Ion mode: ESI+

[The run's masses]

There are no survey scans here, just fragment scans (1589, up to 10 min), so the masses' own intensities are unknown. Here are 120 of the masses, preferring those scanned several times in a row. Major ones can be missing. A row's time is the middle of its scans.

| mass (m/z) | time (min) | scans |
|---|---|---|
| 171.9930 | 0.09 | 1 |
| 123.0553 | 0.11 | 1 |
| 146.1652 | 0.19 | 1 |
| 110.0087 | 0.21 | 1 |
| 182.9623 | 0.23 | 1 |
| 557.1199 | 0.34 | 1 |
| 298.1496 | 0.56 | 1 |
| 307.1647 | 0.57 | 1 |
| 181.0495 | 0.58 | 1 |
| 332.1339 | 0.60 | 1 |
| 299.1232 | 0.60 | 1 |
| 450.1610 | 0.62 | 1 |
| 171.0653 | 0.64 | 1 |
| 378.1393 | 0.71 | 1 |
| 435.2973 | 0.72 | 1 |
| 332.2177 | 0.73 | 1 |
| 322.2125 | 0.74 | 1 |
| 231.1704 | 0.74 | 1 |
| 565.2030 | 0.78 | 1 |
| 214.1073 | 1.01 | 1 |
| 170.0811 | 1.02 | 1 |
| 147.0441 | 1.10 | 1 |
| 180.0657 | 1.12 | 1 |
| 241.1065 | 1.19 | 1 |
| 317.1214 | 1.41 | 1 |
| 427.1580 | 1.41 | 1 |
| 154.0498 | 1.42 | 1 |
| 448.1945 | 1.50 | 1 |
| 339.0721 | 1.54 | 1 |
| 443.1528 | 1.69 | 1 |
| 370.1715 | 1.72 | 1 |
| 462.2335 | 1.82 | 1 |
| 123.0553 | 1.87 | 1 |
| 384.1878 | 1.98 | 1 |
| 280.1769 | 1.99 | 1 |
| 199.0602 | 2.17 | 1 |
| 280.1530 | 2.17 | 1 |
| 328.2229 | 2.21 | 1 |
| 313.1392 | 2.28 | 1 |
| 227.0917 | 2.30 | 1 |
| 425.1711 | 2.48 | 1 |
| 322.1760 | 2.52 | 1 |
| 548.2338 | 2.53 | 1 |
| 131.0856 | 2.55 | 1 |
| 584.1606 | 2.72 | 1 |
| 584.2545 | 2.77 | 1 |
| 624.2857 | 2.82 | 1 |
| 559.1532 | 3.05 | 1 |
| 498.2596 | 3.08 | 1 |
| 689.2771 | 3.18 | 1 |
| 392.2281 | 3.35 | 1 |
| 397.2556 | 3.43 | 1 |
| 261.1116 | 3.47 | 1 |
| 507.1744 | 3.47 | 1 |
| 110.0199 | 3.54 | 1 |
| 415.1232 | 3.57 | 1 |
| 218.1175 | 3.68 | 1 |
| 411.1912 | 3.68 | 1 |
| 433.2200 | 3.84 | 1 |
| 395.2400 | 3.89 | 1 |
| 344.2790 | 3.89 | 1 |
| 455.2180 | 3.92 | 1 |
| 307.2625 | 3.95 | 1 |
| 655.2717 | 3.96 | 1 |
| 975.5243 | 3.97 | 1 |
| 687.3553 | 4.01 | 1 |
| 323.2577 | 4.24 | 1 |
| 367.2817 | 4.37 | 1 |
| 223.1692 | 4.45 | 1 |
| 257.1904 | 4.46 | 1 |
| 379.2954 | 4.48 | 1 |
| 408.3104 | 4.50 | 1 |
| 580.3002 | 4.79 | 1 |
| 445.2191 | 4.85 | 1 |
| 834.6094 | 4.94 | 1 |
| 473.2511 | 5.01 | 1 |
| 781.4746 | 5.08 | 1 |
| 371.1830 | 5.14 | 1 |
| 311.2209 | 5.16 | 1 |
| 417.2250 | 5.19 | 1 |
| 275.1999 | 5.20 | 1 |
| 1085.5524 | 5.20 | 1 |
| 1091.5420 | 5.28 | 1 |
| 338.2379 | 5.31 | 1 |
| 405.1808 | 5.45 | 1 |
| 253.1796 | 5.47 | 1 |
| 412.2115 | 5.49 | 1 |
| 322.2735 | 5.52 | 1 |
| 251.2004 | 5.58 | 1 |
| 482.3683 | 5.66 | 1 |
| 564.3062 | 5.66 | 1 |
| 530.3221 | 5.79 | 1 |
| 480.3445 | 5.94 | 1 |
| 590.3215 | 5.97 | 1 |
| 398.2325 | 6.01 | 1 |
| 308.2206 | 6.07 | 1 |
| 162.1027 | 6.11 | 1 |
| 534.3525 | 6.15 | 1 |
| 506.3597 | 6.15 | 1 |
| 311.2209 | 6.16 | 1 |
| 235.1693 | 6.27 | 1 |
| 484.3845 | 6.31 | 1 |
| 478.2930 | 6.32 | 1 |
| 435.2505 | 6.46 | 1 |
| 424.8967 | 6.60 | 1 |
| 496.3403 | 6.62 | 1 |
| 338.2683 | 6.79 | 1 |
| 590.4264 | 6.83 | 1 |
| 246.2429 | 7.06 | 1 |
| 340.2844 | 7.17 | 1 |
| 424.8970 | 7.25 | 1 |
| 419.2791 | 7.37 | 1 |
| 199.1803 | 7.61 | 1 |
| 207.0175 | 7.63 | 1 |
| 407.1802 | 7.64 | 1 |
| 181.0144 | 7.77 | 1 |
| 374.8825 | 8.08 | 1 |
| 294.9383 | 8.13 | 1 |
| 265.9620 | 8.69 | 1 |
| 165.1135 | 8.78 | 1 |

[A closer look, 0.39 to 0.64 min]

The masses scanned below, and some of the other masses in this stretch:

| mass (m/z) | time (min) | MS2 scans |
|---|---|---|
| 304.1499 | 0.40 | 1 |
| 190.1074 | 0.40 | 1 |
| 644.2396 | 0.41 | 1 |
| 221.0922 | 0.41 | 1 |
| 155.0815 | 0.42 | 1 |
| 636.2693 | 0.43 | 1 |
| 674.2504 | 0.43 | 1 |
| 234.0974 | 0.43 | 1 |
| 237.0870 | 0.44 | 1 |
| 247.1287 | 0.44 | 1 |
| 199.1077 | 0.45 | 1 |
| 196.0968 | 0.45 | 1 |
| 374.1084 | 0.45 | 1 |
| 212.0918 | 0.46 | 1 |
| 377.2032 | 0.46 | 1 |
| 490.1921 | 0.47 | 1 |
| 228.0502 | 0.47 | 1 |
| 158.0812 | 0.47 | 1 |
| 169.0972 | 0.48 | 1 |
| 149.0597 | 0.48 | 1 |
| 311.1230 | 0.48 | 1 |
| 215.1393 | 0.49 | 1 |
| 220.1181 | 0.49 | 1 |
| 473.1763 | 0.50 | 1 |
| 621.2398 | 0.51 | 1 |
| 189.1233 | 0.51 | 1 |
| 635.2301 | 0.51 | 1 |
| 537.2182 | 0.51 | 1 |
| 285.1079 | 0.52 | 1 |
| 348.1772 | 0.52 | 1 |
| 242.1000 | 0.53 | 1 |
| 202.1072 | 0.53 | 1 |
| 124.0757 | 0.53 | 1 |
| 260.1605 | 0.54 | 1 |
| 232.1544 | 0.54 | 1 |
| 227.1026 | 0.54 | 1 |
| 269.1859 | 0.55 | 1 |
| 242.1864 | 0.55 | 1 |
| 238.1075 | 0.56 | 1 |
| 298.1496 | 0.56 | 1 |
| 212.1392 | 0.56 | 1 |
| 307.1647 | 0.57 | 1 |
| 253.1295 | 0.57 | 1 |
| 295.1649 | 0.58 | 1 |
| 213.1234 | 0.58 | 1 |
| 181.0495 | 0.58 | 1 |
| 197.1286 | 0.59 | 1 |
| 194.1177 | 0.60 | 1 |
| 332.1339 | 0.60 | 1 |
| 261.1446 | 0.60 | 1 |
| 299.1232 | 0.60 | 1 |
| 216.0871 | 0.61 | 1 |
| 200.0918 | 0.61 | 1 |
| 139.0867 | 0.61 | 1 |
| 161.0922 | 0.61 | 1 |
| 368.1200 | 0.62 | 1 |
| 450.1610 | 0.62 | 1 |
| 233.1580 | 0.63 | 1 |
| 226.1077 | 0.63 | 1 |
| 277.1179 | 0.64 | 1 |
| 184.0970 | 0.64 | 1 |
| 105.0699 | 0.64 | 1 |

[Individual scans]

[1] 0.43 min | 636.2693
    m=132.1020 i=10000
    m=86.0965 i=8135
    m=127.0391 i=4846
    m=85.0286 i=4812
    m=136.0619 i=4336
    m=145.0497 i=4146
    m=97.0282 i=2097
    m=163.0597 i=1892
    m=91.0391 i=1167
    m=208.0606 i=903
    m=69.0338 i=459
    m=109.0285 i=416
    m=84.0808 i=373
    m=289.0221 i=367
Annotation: By mass alone: 132.1020 C6H14NO2+, 127.0391 C6H7O3+, 91.0391 C3H7O3+, 86.0965 C5H12N+, 85.0286 C4H5O2+. Commonly read as 86.0965 (leucine or isoleucine immonium), though other structures fit. Formula: undetermined. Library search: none.

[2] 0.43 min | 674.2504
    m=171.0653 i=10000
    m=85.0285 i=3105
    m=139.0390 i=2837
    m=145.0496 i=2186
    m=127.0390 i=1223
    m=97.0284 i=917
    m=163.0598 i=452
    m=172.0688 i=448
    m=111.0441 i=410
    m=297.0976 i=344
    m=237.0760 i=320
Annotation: Assigned ions: 171.0653 C8H11O4+, 145.0496 C6H9O4+, 139.0390 C7H7O3+, 85.0285 C4H5O2+. C26H44NO19+; most likely C26H40O19 as [M+NH4]+. No structure assigned. (p = 1.00)

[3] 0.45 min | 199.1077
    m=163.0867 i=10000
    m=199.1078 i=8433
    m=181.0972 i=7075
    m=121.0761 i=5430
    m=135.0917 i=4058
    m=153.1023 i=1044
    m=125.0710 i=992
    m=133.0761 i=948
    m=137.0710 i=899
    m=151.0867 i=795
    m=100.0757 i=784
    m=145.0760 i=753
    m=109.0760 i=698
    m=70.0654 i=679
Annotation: Assigned product ions: 181.0972 C9H13N2O2+, 163.0867 C9H11N2O+, 121.0761 C7H9N2+. C9H15N2O3+; most likely C9H14N2O3 as [M+H]+. No structure assigned. (p = 0.99). Class: Diazines.
Candidates for C9H14N2O3 [M+H]+, with the chance of each: 2-Methyl-3-(2',3',4'-trihydroxybutyl)pyrazine, Cc1nccnc1CC(O)C(O)CO 0.26; 4-(6-methylpyrazin-2-yl)butane-1,2,3-triol, Cc1cncc(CC(O)C(O)CO)n1 0.22; none of these 0.52

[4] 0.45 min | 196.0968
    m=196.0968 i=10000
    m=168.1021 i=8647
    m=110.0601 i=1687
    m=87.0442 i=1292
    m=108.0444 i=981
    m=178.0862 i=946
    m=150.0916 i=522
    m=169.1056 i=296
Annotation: Fragments: 168.1021 C9H14NO2+, 110.0601 C6H8NO+, 108.0444 C6H6NO+, 87.0442 C4H7O2+. C10H14NO3+; most likely C10H13NO3 as [M+H]+. No structure assigned. (p = 0.96). Class: Pyridines and derivatives.
Candidates for C10H13NO3 [M+H]+, with the chance of each: 5-(1-hydroxybutyl)pyridine-2-carboxylic acid, CCCC(O)c1ccc(C(=O)O)nc1 0.16; 5-(2-hydroxybutyl)pyridine-2-carboxylic acid, CCC(O)Cc1ccc(C(=O)O)nc1 0.07; none of these 0.77

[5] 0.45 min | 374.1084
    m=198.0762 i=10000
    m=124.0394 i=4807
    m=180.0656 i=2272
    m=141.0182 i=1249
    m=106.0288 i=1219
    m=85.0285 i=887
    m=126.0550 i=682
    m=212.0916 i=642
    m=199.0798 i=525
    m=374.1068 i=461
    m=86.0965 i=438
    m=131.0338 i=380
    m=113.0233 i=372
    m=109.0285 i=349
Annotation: Assigned product ions: 198.0762 C9H12NO4+, 180.0656 C9H10NO3+, 141.0182 C6H5O4+, 124.0394 C6H6NO2+, 106.0288 C6H4NO+, 85.0285 C4H5O2+. Ion formula C15H20NO10+; adduct and structure open. (p = 1.00) Class: Organooxygen compounds.

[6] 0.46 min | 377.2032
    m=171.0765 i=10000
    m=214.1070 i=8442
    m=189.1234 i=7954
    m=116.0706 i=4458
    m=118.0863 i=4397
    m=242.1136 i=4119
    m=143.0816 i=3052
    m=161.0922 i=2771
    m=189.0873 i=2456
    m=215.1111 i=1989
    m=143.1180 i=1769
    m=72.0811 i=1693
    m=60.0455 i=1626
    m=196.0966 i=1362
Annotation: Assigned ions: 214.1070 C10H16NO4+, 189.1234 C8H17N2O3+, 171.0765 C7H11N2O3+. C15H29N4O7+; most likely C15H28N4O7 as [M+H]+. No structure assigned. (p = 0.94).
Candidates for C15H28N4O7 [M+H]+, with the chance of each: CC(NC(=O)C(NC(=O)C(N)CO)C(C)O)C(=O)NC(C(=O)O)C(C)C (in silico) 0.17; none of these 0.83

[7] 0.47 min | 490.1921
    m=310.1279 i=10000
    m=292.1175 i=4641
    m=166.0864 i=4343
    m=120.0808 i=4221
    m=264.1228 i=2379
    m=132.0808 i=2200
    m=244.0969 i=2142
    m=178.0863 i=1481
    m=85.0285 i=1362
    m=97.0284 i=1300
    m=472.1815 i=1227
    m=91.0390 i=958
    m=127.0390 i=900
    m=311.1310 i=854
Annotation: Peaks explained: 310.1279 C15H20NO6+, 292.1175 C15H18NO5+, 166.0864 C9H12NO2+, 120.0808 C8H10N+. Ion formula C21H32NO12+; adduct and structure open. (p = 1.00) Class: Carboxylic acids and derivatives.

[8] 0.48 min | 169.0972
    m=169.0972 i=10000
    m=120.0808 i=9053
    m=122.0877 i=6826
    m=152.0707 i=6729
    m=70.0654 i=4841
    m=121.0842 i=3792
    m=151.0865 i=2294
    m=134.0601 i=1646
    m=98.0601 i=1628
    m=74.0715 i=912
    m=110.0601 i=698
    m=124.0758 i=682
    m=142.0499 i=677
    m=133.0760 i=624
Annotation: Mass differences fit NH3 to 152.0707, H2O to 151.0865, H2O + NH3 to 134.0601. Fragments: 152.0707 C8H10NO2+, 151.0865 C8H11N2O+, 134.0601 C8H8NO+, 70.0654 C4H8N+. C8H13N2O2+; most likely C8H12N2O2 as [M+H]+. No structure assigned.

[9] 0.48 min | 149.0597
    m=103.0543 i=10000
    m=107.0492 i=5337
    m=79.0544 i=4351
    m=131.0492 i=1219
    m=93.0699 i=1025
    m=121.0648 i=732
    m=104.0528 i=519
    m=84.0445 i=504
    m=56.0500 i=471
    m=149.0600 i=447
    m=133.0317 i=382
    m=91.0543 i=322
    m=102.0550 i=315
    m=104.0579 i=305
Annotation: Assigned ions: 107.0492 C7H7O+, 103.0543 C8H7+, 79.0544 C6H7+. C9H9O2+; most likely C9H8O2 as [M+H]+. No structure assigned. (p = 0.98)

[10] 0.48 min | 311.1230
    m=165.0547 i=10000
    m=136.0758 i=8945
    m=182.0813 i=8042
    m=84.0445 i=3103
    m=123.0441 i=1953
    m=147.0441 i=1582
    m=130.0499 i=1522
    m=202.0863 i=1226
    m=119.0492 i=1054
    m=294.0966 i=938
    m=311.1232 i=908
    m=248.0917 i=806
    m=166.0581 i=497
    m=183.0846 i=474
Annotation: Marker ions: 136.0758 tyrosine immonium. C14H18N2O6, seen as [M+H]+. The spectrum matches Glutamyltyrosine, C(O)(CCC(N)C(=O)O)=NC(Cc1ccc(O)cc1)C(=O)O (MSI level 2). Stereochemistry is not determined. Class: Carboxylic acids and derivatives.

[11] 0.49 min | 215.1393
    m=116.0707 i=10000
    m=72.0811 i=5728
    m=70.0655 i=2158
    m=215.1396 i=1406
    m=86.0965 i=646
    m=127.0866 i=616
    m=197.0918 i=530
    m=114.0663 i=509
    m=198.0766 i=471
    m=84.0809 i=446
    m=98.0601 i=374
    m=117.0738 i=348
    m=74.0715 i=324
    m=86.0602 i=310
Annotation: Losses: C4H8O2 (C4H8O2) to 127.0866. Diagnostic: 72.0811 valine immonium, 70.0655 pyrrolinium (proline/pyrrolidine immonium). C10H18N2O3, seen as [M+H]+. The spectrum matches Valylproline, CC(C)C(N)C(=O)N1CCCC1C(=O)O (MSI level 2). Regioisomers cannot be ruled out by MS2. Belongs to Carboxylic acids and derivatives.

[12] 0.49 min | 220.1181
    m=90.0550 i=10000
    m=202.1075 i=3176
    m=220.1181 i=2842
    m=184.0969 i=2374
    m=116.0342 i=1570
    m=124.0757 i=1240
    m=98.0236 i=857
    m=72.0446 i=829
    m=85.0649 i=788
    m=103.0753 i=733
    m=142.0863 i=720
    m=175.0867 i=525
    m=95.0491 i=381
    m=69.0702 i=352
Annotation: Losses: H2O (water) to 202.1075. Neutral formula C9H17NO5 ([M+H]+); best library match pantothenic acid, SMILES C(=O)(NCCC(=O)O)C(O)C(C)(C)CO. No standard was run, so an isomer is possible. Compound class: Organooxygen compounds.

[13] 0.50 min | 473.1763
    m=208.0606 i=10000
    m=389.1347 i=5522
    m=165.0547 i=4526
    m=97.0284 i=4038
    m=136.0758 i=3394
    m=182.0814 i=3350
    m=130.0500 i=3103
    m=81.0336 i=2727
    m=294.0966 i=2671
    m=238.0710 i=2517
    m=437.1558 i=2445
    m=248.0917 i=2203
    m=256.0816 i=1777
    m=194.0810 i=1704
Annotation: Fragment formulas: 389.1347 C19H21N2O7+, 208.0606 C10H10NO4+, 165.0547 C9H9O3+, 97.0284 C5H5O2+. C20H29N2O11+; most likely C20H28N2O11 as [M+H]+. No structure assigned. (p = 0.99). Class: Carboxylic acids and derivatives.
Candidates for C20H28N2O11 [M+H]+, with the chance of each: O=C(CCC(NCC(=O)C(O)C(O)C(O)CO)C(=O)O)NC(Cc1ccc(O)cc1)C(=O)O (in silico) 0.12; none of these 0.88

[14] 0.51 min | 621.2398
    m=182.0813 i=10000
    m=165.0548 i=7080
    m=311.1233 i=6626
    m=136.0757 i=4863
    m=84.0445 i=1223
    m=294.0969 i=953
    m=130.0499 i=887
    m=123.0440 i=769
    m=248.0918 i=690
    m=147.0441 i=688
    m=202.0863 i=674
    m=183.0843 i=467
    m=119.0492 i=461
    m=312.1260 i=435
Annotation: Elutes with scan 10, and the two masses fit one molecule, C14H18N2O6, as [M+H]+ there and [2M+H]+ here. So this ion is probably C28H37N4O12+.

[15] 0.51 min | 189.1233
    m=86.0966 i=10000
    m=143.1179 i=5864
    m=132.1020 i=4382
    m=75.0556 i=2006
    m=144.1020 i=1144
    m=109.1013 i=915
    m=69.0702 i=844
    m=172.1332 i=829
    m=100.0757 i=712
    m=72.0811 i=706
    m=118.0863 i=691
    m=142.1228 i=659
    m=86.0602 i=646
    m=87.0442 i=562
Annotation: Ion formula C8H17N2O3+; adduct and structure open. (p = 1.00) Class: Carboxylic acids and derivatives. Possibly formed in the source.

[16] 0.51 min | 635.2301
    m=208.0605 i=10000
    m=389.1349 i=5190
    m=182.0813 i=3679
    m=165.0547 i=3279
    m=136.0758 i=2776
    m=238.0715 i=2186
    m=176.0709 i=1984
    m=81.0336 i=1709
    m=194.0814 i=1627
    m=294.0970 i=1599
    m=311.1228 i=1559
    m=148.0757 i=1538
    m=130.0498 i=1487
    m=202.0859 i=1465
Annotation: Mass differences fit C12H20O10 to 311.1228. By mass alone: 136.0758 C8H10NO+, 130.0498 C5H8NO3+, 81.0336 C5H5O+. Commonly read as 136.0758 (tyrosine immonium), though other structures fit. Formula: undetermined. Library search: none.

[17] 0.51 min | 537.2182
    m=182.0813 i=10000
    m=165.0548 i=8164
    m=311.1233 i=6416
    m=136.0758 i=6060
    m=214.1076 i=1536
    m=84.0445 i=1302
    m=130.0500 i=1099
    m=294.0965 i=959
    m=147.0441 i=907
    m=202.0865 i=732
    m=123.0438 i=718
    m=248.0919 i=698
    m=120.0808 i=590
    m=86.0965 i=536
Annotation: By mass alone: 136.0758 C8H10NO+, 130.0500 C5H8NO3+, 120.0808 C8H10N+, 86.0965 C5H12N+, 84.0445 C4H6NO+. Commonly read as 136.0758 (tyrosine immonium), though other structures fit. Formula: undetermined. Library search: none.

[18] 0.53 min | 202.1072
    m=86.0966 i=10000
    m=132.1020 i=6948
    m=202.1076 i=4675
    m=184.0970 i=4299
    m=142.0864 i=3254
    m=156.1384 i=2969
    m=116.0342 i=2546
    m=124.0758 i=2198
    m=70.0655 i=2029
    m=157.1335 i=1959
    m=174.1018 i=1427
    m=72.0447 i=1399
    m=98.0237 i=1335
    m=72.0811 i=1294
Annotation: Appears at about the same time as scan 12, and the two masses fit one molecule, C9H17NO5, as [M+H]+ there and [M+H-H2O]+ here. The ion is then C9H16NO4+.

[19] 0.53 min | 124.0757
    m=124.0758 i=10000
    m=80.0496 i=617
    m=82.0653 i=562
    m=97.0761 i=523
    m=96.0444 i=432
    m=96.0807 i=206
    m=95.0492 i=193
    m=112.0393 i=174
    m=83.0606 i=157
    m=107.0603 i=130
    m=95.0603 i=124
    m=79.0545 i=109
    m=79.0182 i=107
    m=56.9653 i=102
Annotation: Mass differences fit CO to 96.0807, C2H4 to 96.0444, C2H2O to 82.0653, CH3NO to 79.0545. Assigned product ions: 96.0807 C6H10N+, 96.0444 C5H6NO+, 95.0492 C6H7O+, 82.0653 C5H8N+, 80.0496 C5H6N+, 79.0545 C6H7+. C7H10NO+; most likely C7H9NO as [M+H]+. No structure assigned. (p = 0.75)

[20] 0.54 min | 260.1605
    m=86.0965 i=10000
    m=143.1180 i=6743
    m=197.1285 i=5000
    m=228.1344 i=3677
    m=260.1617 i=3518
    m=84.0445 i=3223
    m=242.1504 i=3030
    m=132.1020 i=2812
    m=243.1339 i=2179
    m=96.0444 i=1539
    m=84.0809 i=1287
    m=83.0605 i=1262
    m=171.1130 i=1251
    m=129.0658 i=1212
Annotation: Fragment formulas: 228.1344 C10H18N3O3+, 197.1285 C10H17N2O2+, 143.1180 C7H15N2O+, 86.0965 C5H12N+. C11H22N3O4+; most likely C11H21N3O4 as [M+H]+. No structure assigned. (p = 0.97). Class: Carboxylic acids and derivatives.
Candidates for C11H21N3O4 [M+H]+, with the chance of each: Gln-Ile, CCC(C)C(NC(=O)C(N)CCC(N)=O)C(=O)O 0.07; Gln-Leu, CC(C)CC(NC(=O)C(N)CCC(N)=O)C(=O)O 0.06; none of these 0.87

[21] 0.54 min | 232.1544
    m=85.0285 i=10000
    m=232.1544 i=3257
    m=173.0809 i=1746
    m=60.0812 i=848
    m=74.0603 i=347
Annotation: Fragments: 173.0809 C8H13O4+, 85.0285 C4H5O2+. acylcarnitine; CAR 4:0; C11H21NO4; [M+H]+.

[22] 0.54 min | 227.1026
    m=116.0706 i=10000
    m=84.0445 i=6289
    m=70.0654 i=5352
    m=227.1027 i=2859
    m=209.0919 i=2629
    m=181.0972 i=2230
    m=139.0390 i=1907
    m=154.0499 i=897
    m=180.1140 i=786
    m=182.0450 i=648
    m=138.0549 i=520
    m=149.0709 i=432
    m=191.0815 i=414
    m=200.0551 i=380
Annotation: Peaks explained: 209.0919 C10H13N2O3+, 181.0972 C9H13N2O2+, 139.0390 C7H7O3+, 116.0706 C5H10NO2+, 84.0445 C4H6NO+, 70.0654 C4H8N+. PyroGlu-Pro, C10H14N2O4, [M+H]+, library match (level 2). SMILES O=C1CCC(C(=O)N2CCCC2C(=O)O)N1. (Organic acids and derivatives / Carboxylic acids and derivatives)

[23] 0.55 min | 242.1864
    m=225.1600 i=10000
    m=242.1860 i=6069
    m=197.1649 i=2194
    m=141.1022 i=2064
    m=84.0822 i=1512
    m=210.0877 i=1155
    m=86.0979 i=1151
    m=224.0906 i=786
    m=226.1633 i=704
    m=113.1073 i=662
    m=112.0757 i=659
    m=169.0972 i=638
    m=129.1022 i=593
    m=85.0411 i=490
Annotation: Mass differences fit NH3 to 225.1600, CH3NO to 197.1649. Assigned ions: 225.1600 C12H21N2O2+, 197.1649 C11H21N2O+, 141.1022 C7H13N2O+. C12H24N3O2+; most likely C12H23N3O2 as [M+H]+. No structure assigned. (p = 0.72).
Candidates for C12H23N3O2 [M+H]+, with the chance of each: 3-(4-aminobutyl)-6-(2-methylpropyl)piperazine-2,5-dione, CC(C)CC1NC(=O)C(CCCCN)NC1=O 0.40; 3-(4-aminobutyl)-6-[(2S)-butan-2-yl]piperazine-2,5-dione, CCC(C)C1NC(=O)C(CCCCN)NC1=O (in silico) 0.10; none of these 0.50

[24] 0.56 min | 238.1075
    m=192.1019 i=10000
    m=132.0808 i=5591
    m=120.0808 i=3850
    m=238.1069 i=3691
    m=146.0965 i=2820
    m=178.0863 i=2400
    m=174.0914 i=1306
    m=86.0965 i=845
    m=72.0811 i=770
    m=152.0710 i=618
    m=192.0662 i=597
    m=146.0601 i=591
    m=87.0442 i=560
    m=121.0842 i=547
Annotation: Fragments: 192.1019 C11H14NO2+, 178.0863 C10H12NO2+, 174.0914 C11H12NO+, 146.0965 C10H12N+, 132.0808 C9H10N+, 120.0808 C8H10N+. C12H16NO4+; most likely C12H15NO4 as [M+H]+. No structure assigned. (p = 0.98). Class: Carboxylic acids and derivatives.
Candidates for C12H15NO4 [M+H]+, with the chance of each: 2-[(2-methoxyacetyl)amino]-3-phenylpropanoic acid, COCC(=O)NC(Cc1ccccc1)C(=O)O 0.10; 2-(2-carboxyethylamino)-3-phenylpropanoic acid, O=C(O)CCNC(Cc1ccccc1)C(=O)O (in silico) 0.05; none of these 0.85

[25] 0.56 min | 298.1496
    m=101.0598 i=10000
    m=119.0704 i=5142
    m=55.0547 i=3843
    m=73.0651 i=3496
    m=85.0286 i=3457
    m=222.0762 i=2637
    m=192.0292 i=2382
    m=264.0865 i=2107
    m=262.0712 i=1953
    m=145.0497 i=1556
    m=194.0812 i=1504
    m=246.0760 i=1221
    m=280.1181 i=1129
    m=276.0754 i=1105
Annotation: By mass alone: 119.0704 C5H11O3+, 101.0598 C5H9O2+, 85.0286 C4H5O2+, 73.0651 C4H9O+, 55.0547 C4H7+. Formula candidates: C11H24NO8+, score 0.41. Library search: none.

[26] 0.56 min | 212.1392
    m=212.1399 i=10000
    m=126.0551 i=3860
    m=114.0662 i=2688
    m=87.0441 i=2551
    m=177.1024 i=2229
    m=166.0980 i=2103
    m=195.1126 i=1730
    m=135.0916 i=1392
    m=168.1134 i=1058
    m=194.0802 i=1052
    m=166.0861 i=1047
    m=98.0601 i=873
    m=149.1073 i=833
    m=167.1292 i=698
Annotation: Fragment formulas: 177.1024 C10H13N2O+, 126.0551 C6H8NO2+, 114.0662 C4H8N3O+, 87.0441 C4H7O2+. Ion formula C10H18N3O2+; adduct and structure open. (p = 0.92)

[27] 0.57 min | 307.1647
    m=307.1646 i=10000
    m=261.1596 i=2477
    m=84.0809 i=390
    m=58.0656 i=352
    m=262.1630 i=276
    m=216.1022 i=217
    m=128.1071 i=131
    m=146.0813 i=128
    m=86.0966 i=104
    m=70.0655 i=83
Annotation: Tentative composition C16H23N2O4+. This ion alone may not settle the call. (p = 0.75)

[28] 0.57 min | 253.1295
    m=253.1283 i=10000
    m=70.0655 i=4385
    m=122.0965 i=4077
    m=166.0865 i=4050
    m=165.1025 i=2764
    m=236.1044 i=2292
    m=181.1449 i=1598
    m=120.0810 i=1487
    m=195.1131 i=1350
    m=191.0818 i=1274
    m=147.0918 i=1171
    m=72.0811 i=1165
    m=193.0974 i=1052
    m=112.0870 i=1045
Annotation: Fragment formulas: 166.0865 C9H12NO2+, 122.0965 C8H12N+, 70.0655 C4H8N+. C11H17N4O3+; most likely C11H16N4O3 as [M+H]+. No structure assigned. (p = 0.72)

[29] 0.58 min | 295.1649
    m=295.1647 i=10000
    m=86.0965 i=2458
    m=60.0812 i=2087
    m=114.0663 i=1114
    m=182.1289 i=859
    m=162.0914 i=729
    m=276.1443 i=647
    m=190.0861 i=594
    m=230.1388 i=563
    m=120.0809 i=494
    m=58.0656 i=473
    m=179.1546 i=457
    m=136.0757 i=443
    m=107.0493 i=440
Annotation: Tentative composition C15H23N2O4+. This ion alone may not settle the call. (p = 0.75)

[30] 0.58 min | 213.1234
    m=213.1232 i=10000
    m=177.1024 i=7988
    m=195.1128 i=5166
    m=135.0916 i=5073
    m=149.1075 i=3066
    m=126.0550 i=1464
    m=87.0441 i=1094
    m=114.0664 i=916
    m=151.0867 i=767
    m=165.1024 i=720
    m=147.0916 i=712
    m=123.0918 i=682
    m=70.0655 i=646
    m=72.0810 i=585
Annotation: Fragments: 195.1128 C10H15N2O2+, 177.1024 C10H13N2O+, 149.1075 C9H13N2+, 135.0916 C8H11N2+. C10H17N2O3+; most likely C10H16N2O3 as [M+H]+. No structure assigned. (p = 0.95)

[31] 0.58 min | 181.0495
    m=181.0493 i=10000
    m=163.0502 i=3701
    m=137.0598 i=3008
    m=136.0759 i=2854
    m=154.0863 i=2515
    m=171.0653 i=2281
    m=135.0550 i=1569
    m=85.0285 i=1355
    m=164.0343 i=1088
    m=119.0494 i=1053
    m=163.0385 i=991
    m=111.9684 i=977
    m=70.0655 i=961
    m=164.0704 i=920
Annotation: Mass differences fit H2O to 163.0385, CO2 to 137.0598. By mass alone: 85.0285 C4H5O2+. Formula: undetermined. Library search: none.

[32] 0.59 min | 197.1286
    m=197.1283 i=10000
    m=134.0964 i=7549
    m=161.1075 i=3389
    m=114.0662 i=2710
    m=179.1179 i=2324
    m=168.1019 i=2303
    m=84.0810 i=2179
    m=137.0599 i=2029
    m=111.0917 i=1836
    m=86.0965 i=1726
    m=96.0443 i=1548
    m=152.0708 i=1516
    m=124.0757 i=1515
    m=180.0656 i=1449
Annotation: Fragments: 179.1179 C10H15N2O+, 168.1019 C9H14NO2+, 161.1075 C10H13N2+, 134.0964 C9H12N+. Ion formula C10H17N2O2+; adduct and structure open. (p = 0.98).
Candidates, with the chance of each: N-Methylphenylalanine, CNC(Cc1ccccc1)C(=O)O as [M+NH4]+ 0.09; Salsolinol, CC1NCCc2cc(O)c(O)cc21 as [M+NH4]+ 0.08; Amyclenomycin, NC1C=CC(CCC(N)C(=O)O)C=C1 as [M+H]+ 0.07; none of these 0.76

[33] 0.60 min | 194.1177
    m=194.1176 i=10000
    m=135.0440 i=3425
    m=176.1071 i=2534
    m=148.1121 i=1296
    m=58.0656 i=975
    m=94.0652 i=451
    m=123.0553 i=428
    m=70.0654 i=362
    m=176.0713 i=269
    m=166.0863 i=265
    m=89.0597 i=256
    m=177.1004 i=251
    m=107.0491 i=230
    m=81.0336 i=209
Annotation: Fragments: 176.1071 C11H14NO+, 148.1121 C10H14N+, 135.0440 C8H7O2+, 58.0656 C3H8N+. Ion formula C11H16NO2+; adduct and structure open. (p = 0.98)

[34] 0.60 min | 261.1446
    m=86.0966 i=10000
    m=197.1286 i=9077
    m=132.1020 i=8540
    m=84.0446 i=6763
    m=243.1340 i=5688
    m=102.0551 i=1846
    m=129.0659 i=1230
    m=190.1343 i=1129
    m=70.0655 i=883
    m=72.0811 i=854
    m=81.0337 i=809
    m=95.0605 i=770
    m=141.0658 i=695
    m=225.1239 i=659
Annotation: Assigned ions: 243.1340 C11H19N2O4+, 197.1286 C10H17N2O2+, 132.1020 C6H14NO2+, 102.0551 C4H8NO2+, 86.0966 C5H12N+, 84.0446 C4H6NO+. C11H21N2O5+; most likely C11H20N2O5 as [M+H]+. No structure assigned. (p = 0.96). Class: Carboxylic acids and derivatives.
Candidates for C11H20N2O5 [M+H]+, with the chance of each: glutamylisoleucine, CCC(C)C(NC(=O)C(N)CCC(=O)O)C(=O)O 0.43; Glu-Leu, CC(C)CC(NC(=O)C(N)CCC(=O)O)C(=O)O 0.03; gamma-Glu-Ile, CCC(C)C(NC(=O)CCC(N)C(=O)O)C(=O)O 0.03; none of these 0.51

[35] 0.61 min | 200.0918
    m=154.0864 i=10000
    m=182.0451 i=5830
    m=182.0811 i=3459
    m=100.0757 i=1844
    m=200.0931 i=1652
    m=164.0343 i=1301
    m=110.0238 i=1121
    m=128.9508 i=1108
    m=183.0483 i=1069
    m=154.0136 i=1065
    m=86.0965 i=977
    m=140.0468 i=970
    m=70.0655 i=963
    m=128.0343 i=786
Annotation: Mass differences fit H2O to 182.0811, CH2O2 to 154.0864. Fragments: 182.0811 C9H12NO3+, 154.0864 C8H12NO2+, 110.0238 C5H4NO2+, 100.0757 C5H10NO+. C9H14NO4+; most likely C9H13NO4 as [M+H]+. No structure assigned. (p = 0.77)

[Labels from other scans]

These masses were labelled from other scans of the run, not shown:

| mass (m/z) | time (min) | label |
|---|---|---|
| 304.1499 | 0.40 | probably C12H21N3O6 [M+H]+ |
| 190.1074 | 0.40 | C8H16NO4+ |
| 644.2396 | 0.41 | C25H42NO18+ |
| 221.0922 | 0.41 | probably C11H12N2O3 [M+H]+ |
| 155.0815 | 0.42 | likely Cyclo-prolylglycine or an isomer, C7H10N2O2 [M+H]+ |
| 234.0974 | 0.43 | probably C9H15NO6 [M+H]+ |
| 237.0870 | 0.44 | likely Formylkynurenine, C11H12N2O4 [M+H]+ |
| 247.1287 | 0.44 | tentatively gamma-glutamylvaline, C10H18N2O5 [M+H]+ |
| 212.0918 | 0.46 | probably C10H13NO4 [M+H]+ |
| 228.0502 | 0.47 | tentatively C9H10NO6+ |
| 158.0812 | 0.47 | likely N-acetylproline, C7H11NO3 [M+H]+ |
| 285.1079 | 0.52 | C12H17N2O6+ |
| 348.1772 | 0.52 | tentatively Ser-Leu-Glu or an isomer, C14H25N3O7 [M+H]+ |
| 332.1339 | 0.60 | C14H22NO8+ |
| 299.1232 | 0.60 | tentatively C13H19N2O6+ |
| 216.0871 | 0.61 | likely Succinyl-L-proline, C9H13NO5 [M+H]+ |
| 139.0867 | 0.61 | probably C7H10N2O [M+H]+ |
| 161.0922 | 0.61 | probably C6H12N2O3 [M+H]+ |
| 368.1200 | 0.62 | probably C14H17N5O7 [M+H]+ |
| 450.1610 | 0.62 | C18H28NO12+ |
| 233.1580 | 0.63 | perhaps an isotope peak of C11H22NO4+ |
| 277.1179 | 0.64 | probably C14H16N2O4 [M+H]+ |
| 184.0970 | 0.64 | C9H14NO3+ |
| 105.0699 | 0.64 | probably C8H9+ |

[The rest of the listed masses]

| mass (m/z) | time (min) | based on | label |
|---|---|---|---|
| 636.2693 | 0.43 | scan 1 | unlabelled |
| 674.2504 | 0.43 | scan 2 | probably C26H40O19 [M+NH4]+ |
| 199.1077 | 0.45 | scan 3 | probably C9H14N2O3 [M+H]+ |
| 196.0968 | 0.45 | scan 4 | probably C10H13NO3 [M+H]+ |
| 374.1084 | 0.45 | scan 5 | C15H20NO10+ |
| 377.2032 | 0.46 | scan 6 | probably C15H28N4O7 [M+H]+ |
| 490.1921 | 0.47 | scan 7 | C21H32NO12+ |
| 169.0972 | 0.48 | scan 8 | probably C8H12N2O2 [M+H]+ |
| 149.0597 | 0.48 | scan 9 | probably C9H8O2 [M+H]+ |
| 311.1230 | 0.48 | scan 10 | putatively Glutamyltyrosine, C14H18N2O6 [M+H]+ |
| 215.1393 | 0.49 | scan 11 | putatively Valylproline, C10H18N2O3 [M+H]+ |
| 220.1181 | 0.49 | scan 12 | putatively pantothenic acid, C9H17NO5 [M+H]+ |
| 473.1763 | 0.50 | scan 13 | probably C20H28N2O11 [M+H]+ |
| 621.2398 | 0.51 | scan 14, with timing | probably [2M+H]+ of the molecule that gives 311.1230 (putatively Glutamyltyrosine) |
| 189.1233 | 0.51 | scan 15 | C8H17N2O3+ |
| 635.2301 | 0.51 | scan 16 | unlabelled |
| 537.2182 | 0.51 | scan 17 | unlabelled |
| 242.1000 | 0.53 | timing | probably [M+Na]+ of the molecule that gives 220.1181 (putatively pantothenic acid) |
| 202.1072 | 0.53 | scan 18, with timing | probably [M+H-H2O]+ of the molecule that gives 220.1181 (putatively pantothenic acid) |
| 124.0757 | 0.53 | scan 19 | probably C7H9NO [M+H]+ |
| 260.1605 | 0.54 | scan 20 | probably C11H21N3O4 [M+H]+ |
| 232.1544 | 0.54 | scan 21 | CAR 4:0, C11H21NO4 [M+H]+ |
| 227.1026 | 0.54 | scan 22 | putatively PyroGlu-Pro, C10H14N2O4 [M+H]+ |
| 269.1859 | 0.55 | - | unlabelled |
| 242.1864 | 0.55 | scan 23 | probably C12H23N3O2 [M+H]+ |
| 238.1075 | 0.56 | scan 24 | probably C12H15NO4 [M+H]+ |
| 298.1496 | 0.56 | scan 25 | unlabelled |
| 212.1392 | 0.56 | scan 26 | C10H18N3O2+ |
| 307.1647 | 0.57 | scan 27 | tentatively C16H23N2O4+ |
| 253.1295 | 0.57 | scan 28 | probably C11H16N4O3 [M+H]+ |
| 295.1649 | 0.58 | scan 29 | tentatively C15H23N2O4+ |
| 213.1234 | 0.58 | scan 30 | probably C10H16N2O3 [M+H]+ |
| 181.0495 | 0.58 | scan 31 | unlabelled |
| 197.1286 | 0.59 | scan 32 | C10H17N2O2+ |
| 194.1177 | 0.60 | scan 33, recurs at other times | C11H16NO2+ (perhaps background, or a peak's tail) |
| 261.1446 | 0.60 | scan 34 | probably C11H20N2O5 [M+H]+ |
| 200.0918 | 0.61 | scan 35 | probably C9H13NO4 [M+H]+ |
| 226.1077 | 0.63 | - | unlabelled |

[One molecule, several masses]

- At 0.48 min, 2 masses probably come from one molecule, putatively Glutamyltyrosine (C14H18N2O6): 311.1230 [M+H]+ and 621.2398 [2M+H]+.
- At 0.49 min, 3 masses probably come from one molecule, putatively pantothenic acid (C9H17NO5): 220.1181 [M+H]+, 242.1000 [M+Na]+ and 202.1072 [M+H-H2O]+.